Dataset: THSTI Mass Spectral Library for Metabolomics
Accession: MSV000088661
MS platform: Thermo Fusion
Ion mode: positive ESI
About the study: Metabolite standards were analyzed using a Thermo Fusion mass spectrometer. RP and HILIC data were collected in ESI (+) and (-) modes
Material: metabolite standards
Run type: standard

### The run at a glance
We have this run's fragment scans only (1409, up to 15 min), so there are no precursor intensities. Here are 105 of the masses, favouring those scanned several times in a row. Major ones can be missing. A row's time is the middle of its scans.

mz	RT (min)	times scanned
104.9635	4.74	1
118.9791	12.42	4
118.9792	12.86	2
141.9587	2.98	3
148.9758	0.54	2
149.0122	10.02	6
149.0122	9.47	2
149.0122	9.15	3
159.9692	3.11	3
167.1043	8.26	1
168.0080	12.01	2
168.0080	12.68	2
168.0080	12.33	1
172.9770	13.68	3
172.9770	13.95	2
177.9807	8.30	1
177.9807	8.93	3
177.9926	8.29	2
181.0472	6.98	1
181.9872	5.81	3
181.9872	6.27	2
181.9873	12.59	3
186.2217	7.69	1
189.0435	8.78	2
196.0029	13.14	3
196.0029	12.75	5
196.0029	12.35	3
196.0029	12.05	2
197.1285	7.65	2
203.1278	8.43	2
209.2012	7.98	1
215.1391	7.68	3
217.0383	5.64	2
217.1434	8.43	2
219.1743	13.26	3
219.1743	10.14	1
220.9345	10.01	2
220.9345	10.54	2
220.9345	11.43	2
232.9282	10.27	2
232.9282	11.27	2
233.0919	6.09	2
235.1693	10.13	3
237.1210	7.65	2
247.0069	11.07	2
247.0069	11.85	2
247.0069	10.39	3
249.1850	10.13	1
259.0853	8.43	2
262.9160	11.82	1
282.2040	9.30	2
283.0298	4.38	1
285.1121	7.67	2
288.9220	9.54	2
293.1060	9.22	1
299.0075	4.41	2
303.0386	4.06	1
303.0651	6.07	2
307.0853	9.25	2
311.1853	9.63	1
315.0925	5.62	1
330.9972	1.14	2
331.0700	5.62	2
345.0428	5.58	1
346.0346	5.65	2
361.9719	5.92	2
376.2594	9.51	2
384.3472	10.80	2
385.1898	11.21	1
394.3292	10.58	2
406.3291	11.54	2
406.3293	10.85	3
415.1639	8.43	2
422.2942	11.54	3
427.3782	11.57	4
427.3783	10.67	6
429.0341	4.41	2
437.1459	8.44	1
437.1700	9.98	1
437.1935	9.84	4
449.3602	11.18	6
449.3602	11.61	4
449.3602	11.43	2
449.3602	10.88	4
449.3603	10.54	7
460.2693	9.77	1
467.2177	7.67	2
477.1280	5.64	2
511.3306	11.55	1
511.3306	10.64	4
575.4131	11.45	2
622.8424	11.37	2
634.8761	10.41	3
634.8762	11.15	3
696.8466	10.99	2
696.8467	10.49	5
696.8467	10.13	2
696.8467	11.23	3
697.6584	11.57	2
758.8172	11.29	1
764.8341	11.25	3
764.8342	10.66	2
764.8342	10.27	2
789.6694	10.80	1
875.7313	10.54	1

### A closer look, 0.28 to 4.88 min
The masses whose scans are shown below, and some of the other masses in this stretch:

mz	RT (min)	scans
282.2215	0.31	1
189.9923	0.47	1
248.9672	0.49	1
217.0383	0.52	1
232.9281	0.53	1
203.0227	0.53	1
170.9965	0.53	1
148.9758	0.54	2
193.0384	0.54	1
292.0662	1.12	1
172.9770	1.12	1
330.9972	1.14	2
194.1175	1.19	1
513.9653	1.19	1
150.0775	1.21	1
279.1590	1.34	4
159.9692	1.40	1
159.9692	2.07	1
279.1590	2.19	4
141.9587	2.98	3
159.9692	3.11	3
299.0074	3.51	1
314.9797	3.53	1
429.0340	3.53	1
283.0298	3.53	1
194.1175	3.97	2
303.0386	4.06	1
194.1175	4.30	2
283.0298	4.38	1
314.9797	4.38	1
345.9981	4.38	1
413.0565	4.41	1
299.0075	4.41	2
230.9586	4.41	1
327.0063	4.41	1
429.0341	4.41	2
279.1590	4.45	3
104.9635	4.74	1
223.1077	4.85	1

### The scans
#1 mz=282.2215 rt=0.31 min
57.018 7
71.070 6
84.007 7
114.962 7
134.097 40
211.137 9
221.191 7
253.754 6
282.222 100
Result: The ion is C20H28N+. This scan alone may not settle the call.

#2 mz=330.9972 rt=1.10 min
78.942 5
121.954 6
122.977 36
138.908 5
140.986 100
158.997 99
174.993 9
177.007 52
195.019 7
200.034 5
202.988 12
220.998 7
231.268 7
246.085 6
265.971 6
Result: Likely metal adduct ion.

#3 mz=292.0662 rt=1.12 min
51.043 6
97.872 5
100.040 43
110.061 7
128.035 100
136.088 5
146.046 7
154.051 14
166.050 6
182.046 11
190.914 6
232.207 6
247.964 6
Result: Tentative composition C10H14NO9+.
Peak assignments: 100.040 C4H6NO2+ | 110.061 C6H8NO+ | 128.035 C5H6NO3+ | 154.051 C7H8NO3+ | 166.050 C8H8NO3+

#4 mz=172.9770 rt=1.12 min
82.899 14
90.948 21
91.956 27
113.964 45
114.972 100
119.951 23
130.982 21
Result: Likely inorganic or metal-containing ion.

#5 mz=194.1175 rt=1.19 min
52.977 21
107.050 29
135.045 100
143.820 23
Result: The ion is C11H16NO2+.

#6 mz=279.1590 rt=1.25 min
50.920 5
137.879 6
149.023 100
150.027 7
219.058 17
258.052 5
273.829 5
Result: Likely formula C16H22O4 ([M+H]+, ion C16H23O4+). Likely class: Benzene and substituted derivatives.
Peak assignments: 149.023 C8H5O3+

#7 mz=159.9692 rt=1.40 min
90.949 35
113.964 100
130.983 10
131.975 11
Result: Likely inorganic or metal-containing ion.

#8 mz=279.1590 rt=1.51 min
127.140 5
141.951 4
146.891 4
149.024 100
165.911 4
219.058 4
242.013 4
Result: Likely formula C16H22O4 ([M+H]+, ion C16H23O4+). Likely class: Benzene and substituted derivatives.
Peak assignments: 149.024 C8H5O3+
Structure candidates for C16H22O4 [M+H]+, most likely first: Dibutyl phthalate, CCCCOC(=O)c1ccccc1C(=O)OCCCC: 33% | Diisobutyl phthalate, CC(C)COC(=O)c1ccccc1C(=O)OCC(C)C: 6% | Octyl hydrogen phthalate, CCCCCCCCOC(=O)c1ccccc1C(=O)O: 5% | not listed: 56%

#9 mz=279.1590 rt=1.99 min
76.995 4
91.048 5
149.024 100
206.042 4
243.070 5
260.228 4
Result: Likely formula C16H22O4 ([M+H]+, ion C16H23O4+).
Peak assignments: 149.024 C8H5O3+

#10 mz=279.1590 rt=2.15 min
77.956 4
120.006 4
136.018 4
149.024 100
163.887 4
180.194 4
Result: Likely formula C16H22O4 ([M+H]+, ion C16H23O4+). Likely class: Benzene and substituted derivatives.
Peak assignments: 149.024 C8H5O3+
Structure candidates for C16H22O4 [M+H]+, most likely first: Dibutyl phthalate, CCCCOC(=O)c1ccccc1C(=O)OCCCC: 35% | Diisobutyl phthalate, CC(C)COC(=O)c1ccccc1C(=O)OCC(C)C: 8% | Octyl hydrogen phthalate, CCCCCCCCOC(=O)c1ccccc1C(=O)O: 6% | MEHP, CCCCC(CC)COC(=O)c1ccccc1C(=O)O: 5% | not listed: 46%

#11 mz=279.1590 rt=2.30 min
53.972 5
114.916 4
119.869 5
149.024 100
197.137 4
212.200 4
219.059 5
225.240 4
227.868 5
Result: Likely formula C16H22O4 ([M+H]+, ion C16H23O4+). Likely class: Benzene and substituted derivatives.
Peak assignments: 149.024 C8H5O3+
Structure candidates for C16H22O4 [M+H]+, most likely first: Dibutyl phthalate, CCCCOC(=O)c1ccccc1C(=O)OCCCC: 35% | Octyl hydrogen phthalate, CCCCCCCCOC(=O)c1ccccc1C(=O)O: 6% | Diisobutyl phthalate, CC(C)COC(=O)c1ccccc1C(=O)OCC(C)C: 6% | not listed: 53%

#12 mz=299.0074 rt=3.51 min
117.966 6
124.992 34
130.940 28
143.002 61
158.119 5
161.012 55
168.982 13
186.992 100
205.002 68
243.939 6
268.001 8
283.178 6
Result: Candidate ion formulas, none certain: C8H13O8P2+ 0.18. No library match.

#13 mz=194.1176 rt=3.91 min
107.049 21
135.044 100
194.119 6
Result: The ion is C11H16NO2+.
Peak assignments: 107.049 C7H7O+ (loss of C4H9NO) | 135.044 C8H7O2+ (loss of C3H9N) | 194.119 C11H16NO2+ precursor

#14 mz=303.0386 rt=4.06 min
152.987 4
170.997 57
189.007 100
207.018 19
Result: Likely metal adduct ion.

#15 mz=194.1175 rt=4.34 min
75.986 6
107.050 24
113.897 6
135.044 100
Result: The ion is C11H16NO2+.
Peak assignments: 107.050 C7H7O+ (loss of C4H9NO) | 135.044 C8H7O2+ (loss of C3H9N)

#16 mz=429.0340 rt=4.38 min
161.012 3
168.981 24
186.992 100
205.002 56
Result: Candidate ion formulas, none certain: C13H19O12P2+ 0.14; C18H15NaO9P+ 0.13. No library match.

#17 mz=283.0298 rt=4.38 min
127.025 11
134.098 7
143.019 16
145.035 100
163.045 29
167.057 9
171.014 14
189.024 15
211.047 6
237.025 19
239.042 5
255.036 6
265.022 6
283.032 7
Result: Mass differences fit CH2O2 to 237.025. Formula: undetermined. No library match.

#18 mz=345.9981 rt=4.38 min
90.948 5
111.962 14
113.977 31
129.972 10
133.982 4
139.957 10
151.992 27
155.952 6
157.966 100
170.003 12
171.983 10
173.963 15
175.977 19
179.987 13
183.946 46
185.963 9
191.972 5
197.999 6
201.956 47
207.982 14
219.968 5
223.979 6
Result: Likely inorganic or metal-containing ion.

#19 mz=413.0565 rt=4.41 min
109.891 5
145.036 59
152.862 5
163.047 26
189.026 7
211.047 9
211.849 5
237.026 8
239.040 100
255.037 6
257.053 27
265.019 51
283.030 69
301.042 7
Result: C21H12F3N2O2S+ fits the precursor's mass; [M+H]+ of C21H11F3N2O2S. Structure not assigned.

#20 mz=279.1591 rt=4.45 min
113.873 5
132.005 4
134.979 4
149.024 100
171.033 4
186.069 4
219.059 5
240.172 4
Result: Likely formula C16H22O4 ([M+H]+, ion C16H23O4+). Likely class: Benzene and substituted derivatives.
Peak assignments: 149.024 C8H5O3+

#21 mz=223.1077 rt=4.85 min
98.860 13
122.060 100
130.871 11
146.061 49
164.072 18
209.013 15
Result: Likely formula C11H14N2O3 ([M+H]+, ion C11H15N2O3+).

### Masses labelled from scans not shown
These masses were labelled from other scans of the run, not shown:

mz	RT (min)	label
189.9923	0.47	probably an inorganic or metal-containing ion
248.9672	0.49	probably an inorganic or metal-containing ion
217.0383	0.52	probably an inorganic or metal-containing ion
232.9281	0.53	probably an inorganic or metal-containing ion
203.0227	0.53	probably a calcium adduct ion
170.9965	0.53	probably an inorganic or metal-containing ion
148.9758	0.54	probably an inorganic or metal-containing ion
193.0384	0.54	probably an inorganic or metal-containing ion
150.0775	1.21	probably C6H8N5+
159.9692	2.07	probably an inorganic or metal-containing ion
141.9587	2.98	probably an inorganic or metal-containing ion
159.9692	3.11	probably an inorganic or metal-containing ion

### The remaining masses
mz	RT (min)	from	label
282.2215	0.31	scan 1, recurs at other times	probably C20H28N+ (perhaps background, or a peak's tail)
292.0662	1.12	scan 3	tentatively C10H14NO9+
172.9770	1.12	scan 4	probably an inorganic or metal-containing ion
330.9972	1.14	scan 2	probably a metal adduct ion
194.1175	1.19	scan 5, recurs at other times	probably C11H16NO2+ (perhaps background, or a peak's tail)
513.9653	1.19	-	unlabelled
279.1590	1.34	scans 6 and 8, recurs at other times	probably C16H22O4 [M+H]+ (perhaps background, or a peak's tail)
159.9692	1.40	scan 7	probably an inorganic or metal-containing ion
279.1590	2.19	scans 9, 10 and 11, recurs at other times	probably C16H22O4 [M+H]+ (perhaps background, or a peak's tail)
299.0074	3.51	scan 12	unlabelled
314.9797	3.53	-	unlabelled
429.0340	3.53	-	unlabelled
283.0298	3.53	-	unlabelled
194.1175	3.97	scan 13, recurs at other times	C11H16NO2+ (perhaps background, or a peak's tail)
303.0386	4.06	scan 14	probably a metal adduct ion
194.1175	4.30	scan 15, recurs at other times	C11H16NO2+ (perhaps background, or a peak's tail)
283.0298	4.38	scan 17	unlabelled
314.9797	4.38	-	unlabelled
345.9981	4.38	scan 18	probably an inorganic or metal-containing ion
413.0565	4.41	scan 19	probably C21H11F3N2O2S [M+H]+
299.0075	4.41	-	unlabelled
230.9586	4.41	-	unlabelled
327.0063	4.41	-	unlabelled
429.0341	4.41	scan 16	unlabelled
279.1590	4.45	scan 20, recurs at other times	probably C16H22O4 [M+H]+ (perhaps background, or a peak's tail)
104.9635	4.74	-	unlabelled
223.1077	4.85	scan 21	probably C11H14N2O3 [M+H]+